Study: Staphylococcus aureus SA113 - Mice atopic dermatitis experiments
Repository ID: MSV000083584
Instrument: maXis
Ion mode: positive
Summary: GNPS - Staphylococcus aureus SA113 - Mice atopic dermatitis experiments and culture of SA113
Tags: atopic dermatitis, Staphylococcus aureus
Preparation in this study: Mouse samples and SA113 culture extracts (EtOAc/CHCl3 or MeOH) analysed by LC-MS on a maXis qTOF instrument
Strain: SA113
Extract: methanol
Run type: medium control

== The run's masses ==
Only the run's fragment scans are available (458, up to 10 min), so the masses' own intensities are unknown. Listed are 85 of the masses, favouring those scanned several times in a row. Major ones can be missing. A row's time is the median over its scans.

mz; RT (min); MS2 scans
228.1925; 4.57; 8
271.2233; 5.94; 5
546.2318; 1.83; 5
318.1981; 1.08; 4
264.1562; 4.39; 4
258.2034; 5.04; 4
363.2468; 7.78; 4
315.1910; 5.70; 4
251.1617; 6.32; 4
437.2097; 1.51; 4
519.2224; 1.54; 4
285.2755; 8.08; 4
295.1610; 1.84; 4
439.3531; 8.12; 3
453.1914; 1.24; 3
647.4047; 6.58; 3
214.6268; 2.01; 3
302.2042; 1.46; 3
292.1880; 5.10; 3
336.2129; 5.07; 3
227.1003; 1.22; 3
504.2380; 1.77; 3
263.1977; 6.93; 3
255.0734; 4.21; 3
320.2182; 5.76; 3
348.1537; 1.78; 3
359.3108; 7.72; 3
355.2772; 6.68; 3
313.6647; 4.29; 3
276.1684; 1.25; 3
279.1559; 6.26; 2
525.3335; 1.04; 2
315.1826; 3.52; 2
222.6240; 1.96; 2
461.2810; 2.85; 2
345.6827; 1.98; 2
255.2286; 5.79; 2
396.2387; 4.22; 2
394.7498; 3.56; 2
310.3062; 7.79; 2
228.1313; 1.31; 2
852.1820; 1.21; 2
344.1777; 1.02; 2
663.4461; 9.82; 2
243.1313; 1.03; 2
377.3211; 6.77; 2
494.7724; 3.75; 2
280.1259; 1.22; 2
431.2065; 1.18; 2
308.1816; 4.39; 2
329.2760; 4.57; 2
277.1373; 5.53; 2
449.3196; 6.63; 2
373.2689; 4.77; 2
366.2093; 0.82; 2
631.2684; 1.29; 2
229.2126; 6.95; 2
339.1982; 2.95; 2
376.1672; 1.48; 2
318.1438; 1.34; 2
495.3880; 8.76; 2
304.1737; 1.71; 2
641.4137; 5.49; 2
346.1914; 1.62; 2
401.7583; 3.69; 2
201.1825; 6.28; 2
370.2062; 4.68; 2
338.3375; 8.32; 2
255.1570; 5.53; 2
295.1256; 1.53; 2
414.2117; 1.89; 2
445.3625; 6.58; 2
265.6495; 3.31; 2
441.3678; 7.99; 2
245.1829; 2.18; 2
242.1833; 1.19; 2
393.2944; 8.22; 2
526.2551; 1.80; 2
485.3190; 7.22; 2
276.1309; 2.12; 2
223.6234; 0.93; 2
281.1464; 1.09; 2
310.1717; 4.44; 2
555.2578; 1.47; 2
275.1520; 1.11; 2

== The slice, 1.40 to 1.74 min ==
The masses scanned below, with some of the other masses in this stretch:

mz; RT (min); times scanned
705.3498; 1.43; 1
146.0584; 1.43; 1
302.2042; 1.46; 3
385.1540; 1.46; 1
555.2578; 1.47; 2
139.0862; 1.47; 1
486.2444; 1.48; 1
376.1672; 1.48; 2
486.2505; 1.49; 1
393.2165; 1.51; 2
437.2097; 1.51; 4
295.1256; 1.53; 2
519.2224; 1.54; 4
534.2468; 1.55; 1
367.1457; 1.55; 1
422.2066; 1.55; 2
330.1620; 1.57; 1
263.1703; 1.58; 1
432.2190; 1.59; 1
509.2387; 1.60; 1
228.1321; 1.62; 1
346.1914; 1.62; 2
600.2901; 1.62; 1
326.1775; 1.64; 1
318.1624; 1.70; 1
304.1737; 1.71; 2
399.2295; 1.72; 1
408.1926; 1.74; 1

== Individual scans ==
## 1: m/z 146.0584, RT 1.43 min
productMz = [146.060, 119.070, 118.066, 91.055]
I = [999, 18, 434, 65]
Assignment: Composition C9H8NO+; not identified further. Estimated probability 1.00.
Assigned peaks: 146.060 = precursor; 118.066 = C8H8N+ loss of CO; 91.055 = C7H7+ loss of C2HNO

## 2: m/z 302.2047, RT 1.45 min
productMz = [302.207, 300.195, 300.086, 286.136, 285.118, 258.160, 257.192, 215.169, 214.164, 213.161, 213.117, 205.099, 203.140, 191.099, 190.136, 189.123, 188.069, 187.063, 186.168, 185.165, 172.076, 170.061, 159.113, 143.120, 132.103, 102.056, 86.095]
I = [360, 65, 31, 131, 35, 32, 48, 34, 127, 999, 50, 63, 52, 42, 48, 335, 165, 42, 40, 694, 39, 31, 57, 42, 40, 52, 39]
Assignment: By mass alone: 102.056 C4H8NO2+. Tentative formulas, best first: C14H28N3O4+, score 0.28.

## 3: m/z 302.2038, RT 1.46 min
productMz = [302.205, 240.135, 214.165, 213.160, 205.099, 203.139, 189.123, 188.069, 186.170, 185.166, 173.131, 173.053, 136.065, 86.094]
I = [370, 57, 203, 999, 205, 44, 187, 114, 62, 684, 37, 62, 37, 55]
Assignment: Tentative composition C14H28N3O4+. Estimated probability 0.68.
Assigned peaks: 302.205 = precursor; 240.135 = C11H18N3O3+; 213.160 = C11H21N2O2+ loss of C3H7NO2; 203.139 = C9H19N2O3+ loss of C5H9NO; 189.123 = C8H17N2O3+ loss of C6H11NO; 185.166 = C10H21N2O+ loss of C4H7NO3

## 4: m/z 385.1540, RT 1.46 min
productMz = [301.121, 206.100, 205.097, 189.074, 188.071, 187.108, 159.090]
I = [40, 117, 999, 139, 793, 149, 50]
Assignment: Tentative formulas, best first: C21H25N2O3S+, score 0.30.

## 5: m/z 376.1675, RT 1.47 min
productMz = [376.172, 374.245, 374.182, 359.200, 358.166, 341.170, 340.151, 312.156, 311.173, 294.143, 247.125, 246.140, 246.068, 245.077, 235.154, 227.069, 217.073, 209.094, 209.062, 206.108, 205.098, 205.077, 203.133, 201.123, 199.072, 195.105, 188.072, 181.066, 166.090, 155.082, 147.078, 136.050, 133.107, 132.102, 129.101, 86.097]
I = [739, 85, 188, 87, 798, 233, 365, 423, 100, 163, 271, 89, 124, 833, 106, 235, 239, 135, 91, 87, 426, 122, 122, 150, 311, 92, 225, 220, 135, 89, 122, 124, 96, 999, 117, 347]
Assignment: C15H26N3O8+; most likely C15H25N3O8 as [M+H]+. No structure assigned. This scan alone may not settle the call. Estimated probability 0.93.
Assigned peaks: 376.172 = precursor; 340.151 = C15H22N3O6+ loss of 2 H2O; 312.156 = C14H22N3O5+ loss of CH2O2 + H2O; 245.077 = C9H13N2O6+ loss of C6H13NO2; 235.154 = C11H23O5+ loss of C4H3N3O3; 217.073 = C9H13O6+ loss of C6H13N3O2; 209.094 = C10H13N2O3+ loss of C5H13NO5; 205.098 = C11H13N2O2+; 205.077 = C14H9N2+; 201.123 = C9H17N2O3+ loss of C6H9NO5; 199.072 = C8H11N2O4+ loss of C7H15NO4; 188.072 = C11H10NO2+; 181.066 = C13H9O+; 155.082 = C7H11N2O2+; 147.078 = C5H11N2O3+; 136.050 = C6H6N3O+; 132.102 = C6H14NO2+; 129.101 = C6H13N2O+; 86.097 = C5H12N+

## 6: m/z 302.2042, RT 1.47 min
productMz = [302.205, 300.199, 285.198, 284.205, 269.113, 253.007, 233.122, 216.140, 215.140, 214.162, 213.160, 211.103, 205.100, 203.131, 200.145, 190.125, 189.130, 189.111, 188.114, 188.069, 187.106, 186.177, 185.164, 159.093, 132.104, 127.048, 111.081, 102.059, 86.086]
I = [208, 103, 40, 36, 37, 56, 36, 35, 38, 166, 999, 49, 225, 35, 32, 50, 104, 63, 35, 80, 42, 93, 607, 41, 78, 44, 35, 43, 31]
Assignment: By mass alone: 132.104 C6H14NO2+. Tentative formulas, best first: C14H28N3O4+, score 0.11.

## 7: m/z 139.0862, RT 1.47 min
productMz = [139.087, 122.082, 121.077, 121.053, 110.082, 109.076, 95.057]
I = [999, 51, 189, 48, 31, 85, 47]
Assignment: C7H11N2O+; most likely C7H10N2O as [M+H]+. No structure assigned. Estimated probability 0.90.
Possible structures for C7H10N2O [M+H]+ (probability): 2-(3-methylpyrazin-2-yl)ethanol, Cc1nccnc1CCO (0.30); 2-(6-methylpyrazin-2-yl)ethanol, Cc1cncc(CCO)n1 (0.21); 2-(5-methylpyrazin-2-yl)ethanol, Cc1cnc(CCO)cn1 (0.05); 3-(2-methyl-1H-imidazol-5-yl)prop-2-en-1-ol, Cc1ncc(C=CCO)[nH]1 (0.03); something else (0.41)
Assigned peaks: 139.087 = precursor; 121.077 = C7H9N2+ loss of H2O; 109.076 = C6H9N2+ loss of CH2O

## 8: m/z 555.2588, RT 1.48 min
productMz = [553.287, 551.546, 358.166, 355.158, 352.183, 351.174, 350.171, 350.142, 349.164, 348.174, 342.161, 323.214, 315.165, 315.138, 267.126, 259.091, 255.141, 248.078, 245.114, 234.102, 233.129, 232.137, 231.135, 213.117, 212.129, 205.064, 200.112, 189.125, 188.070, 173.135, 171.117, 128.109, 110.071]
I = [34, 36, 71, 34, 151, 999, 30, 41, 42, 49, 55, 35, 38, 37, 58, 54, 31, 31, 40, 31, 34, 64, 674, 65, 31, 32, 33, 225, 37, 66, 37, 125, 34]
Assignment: Precursor loses C8H13NO5 to 352.183. By mass alone: 128.109 C7H14NO+.

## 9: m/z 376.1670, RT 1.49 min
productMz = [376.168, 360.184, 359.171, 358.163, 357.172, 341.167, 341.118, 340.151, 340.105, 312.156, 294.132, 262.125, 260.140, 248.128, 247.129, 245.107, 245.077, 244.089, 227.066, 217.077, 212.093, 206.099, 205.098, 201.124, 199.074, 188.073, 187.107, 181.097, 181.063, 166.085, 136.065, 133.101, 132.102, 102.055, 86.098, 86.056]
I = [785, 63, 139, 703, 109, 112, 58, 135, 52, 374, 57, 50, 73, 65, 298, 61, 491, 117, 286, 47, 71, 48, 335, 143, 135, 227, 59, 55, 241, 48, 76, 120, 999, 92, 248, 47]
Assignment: Precursor loses 2 H2O to 340.151, CH2O2 + H2O to 312.156, C5H7NO3 to 247.129. By mass alone: 102.055 C4H8NO2+, 86.098 C5H12N+. Commonly read as 86.098 (leucine or isoleucine immonium), though other structures fit.

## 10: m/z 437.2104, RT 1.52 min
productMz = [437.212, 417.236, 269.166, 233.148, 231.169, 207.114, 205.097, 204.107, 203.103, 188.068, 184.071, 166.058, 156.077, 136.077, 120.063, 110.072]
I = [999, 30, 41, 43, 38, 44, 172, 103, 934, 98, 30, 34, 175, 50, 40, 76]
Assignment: Unassigned.

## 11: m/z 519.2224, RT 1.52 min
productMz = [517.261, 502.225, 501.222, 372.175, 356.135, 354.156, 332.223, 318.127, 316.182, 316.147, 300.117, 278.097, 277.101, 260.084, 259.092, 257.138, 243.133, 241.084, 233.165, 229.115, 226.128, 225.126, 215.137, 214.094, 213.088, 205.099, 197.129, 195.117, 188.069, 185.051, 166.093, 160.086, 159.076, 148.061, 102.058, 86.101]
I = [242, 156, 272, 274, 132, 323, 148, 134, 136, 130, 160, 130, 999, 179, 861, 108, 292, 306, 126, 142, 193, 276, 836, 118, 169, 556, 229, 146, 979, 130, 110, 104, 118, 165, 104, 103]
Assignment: C21H35N4O11+; most likely C21H34N4O11 as [M+H]+. No structure assigned. Estimated probability 0.92. Likely class: Polypeptides. This scan alone may not settle the call.
Assigned peaks: 501.222 = C21H33N4O10+ loss of H2O; 372.175 = C16H26N3O7+ loss of C5H9NO4; 356.135 = C16H22NO8+ loss of C5H13N3O3; 354.156 = C17H24NO7+ loss of C4H11N3O4; 332.223 = C20H30NO3+ loss of CH5N3O8; 260.084 = C16H10N3O+; 259.092 = C10H15N2O6+; 243.133 = C11H19N2O4+; 233.165 = C14H21N2O+; 229.115 = C5H17N4O6+; 226.128 = C8H20NO6+; 214.094 = C6H16NO7+; 213.088 = C9H13N2O4+; 205.099 = C11H13N2O2+; 197.129 = C10H17N2O2+; 195.117 = C15H15+; 160.086 = C9H10N3+; 159.076 = C6H11N2O3+; 148.061 = C5H10NO4+

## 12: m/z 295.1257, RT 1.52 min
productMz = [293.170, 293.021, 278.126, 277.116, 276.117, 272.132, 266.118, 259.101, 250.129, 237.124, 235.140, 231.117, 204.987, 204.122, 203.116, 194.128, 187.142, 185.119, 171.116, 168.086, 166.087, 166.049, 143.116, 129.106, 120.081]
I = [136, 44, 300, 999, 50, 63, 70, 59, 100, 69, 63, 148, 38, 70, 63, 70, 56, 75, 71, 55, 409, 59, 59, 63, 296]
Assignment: Precursor loses H2O to 277.116, C5H7NO3 to 166.087. Tentative formulas, best first: C12H20N2NaO5+, score 0.15.

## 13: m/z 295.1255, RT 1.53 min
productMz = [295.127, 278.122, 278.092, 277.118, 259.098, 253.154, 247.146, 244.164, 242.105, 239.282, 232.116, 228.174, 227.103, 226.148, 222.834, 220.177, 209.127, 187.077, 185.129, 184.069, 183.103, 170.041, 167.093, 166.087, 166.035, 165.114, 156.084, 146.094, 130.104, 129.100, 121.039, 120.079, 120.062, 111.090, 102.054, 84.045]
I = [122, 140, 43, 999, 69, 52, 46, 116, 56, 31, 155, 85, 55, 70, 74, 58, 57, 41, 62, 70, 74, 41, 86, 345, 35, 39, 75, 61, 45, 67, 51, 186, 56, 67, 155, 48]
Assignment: Precursor loses H2O to 277.118, C5H7NO3 to 166.087. By mass alone: 102.054 C4H8NO2+.

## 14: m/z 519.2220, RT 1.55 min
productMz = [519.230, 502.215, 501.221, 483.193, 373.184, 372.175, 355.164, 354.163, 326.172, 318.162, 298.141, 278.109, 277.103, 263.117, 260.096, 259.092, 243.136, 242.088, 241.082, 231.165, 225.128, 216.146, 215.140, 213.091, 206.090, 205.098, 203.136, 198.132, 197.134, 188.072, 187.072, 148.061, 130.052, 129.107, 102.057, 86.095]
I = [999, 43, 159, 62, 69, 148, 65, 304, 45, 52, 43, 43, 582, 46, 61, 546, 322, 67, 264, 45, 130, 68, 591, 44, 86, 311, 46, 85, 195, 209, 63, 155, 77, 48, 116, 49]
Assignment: C21H35N4O11+; most likely C21H34N4O11 as [M+H]+. No structure assigned. Estimated probability 0.96. Likely class: Polypeptides.
Assigned peaks: 501.221 = C21H33N4O10+ loss of H2O; 372.175 = C16H26N3O7+ loss of C5H9NO4; 326.172 = C15H24N3O5+ loss of C6H11NO6; 298.141 = C13H20N3O5+; 277.103 = C10H17N2O7+; 259.092 = C10H15N2O6+; 243.136 = C11H19N2O4+; 242.088 = C7H16NO8+; 241.082 = C10H13N2O5+; 225.128 = C16H17O+; 215.140 = C10H19N2O3+; 213.091 = C14H13O2+; 205.098 = C11H13N2O2+; 197.134 = C15H17+; 188.072 = C11H10NO2+; 187.072 = C7H11N2O4+; 148.061 = C5H10NO4+; 102.057 = C4H8NO2+; 86.095 = C5H12N+

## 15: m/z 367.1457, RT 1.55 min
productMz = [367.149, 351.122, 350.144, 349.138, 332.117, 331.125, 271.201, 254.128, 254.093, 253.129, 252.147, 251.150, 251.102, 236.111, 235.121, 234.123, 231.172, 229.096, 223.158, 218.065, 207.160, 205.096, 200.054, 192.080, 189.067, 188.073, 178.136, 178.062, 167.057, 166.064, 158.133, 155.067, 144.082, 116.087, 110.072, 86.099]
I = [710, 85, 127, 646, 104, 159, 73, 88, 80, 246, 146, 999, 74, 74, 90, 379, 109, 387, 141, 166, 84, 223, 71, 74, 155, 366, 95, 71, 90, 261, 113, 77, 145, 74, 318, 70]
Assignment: C17H23N2O7+; most likely C17H22N2O7 as [M+H]+. No structure assigned. This scan alone may not settle the call. Estimated probability 0.91.
Assigned peaks: 367.149 = precursor; 351.122 = C16H19N2O7+ loss of CH4; 349.138 = C17H21N2O6+ loss of H2O; 251.102 = C12H15N2O4+ loss of C5H8O3; 236.111 = C9H18NO6+ loss of C8H5NO; 229.096 = C13H13N2O2+ loss of C4H10O5; 218.065 = C8H12NO6+ loss of C9H11NO; 200.054 = C8H10NO5+ loss of C9H13NO2; 192.080 = C14H10N+; 189.067 = C10H9N2O2+ loss of C7H14O5; 167.057 = C5H11O6+; 155.067 = C3H11N2O5+; 144.082 = C10H10N+

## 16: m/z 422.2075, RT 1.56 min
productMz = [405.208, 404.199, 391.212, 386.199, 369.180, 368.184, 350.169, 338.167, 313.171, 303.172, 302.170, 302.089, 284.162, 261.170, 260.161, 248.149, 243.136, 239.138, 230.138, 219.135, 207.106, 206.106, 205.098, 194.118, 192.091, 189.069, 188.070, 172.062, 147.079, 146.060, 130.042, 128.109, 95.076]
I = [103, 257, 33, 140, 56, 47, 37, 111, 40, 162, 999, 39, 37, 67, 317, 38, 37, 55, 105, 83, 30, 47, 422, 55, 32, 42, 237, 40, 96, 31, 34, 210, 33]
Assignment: Precursor loses H2O to 404.199, C6H10O5 to 260.161. By mass alone: 128.109 C7H14NO+. Tentative formulas, best first: C21H32N3O4S+, score 0.33.

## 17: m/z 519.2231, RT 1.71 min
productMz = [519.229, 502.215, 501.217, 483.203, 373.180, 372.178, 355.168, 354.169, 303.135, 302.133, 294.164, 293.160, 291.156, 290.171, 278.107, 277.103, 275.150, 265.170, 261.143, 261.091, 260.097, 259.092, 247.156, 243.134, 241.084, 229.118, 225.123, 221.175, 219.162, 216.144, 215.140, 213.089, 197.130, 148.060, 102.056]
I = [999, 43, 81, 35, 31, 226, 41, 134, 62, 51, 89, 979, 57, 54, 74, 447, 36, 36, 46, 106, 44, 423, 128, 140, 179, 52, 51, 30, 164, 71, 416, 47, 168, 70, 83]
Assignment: C21H35N4O11+; most likely C21H34N4O11 as [M+H]+. No structure assigned. This scan alone may not settle the call. Estimated probability 0.82.
Assigned peaks: 519.229 = precursor; 501.217 = C21H33N4O10+ loss of H2O; 372.178 = C16H26N3O7+ loss of C5H9NO4; 355.168 = C20H23N2O4+; 354.169 = C16H24N3O6+ loss of C5H11NO5; 302.133 = C12H20N3O6+; 291.156 = C12H23N2O6+; 290.171 = C12H24N3O5+; 277.103 = C10H17N2O7+; 261.143 = C11H21N2O5+; 261.091 = C18H13O2+; 259.092 = C10H15N2O6+; 243.134 = C11H19N2O4+; 241.084 = C10H13N2O5+; 229.118 = C10H17N2O4+; 225.123 = C11H17N2O3+; 219.162 = C12H19N4+; 215.140 = C10H19N2O3+; 213.089 = C9H13N2O4+; 197.130 = C10H17N2O2+; 148.060 = C5H10NO4+; 102.056 = C4H8NO2+

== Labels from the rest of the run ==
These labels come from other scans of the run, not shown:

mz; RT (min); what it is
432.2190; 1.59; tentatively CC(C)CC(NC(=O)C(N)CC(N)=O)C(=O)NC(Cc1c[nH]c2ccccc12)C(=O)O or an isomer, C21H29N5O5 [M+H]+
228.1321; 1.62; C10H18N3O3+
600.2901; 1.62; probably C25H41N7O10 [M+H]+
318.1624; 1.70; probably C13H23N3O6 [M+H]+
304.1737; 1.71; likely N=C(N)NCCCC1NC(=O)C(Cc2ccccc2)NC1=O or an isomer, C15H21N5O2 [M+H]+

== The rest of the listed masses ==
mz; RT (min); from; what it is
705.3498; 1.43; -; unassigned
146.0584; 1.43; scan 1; C9H8NO+
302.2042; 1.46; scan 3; tentatively C14H28N3O4+
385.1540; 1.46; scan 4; unassigned
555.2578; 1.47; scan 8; unassigned
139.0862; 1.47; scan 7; probably C7H10N2O [M+H]+
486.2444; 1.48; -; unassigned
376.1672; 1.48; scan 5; probably C15H25N3O8 [M+H]+
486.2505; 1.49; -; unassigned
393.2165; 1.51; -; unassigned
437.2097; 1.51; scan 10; unassigned
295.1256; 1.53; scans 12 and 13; unassigned
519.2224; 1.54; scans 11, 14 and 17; probably C21H34N4O11 [M+H]+
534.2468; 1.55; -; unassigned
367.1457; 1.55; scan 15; probably C17H22N2O7 [M+H]+
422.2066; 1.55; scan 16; unassigned
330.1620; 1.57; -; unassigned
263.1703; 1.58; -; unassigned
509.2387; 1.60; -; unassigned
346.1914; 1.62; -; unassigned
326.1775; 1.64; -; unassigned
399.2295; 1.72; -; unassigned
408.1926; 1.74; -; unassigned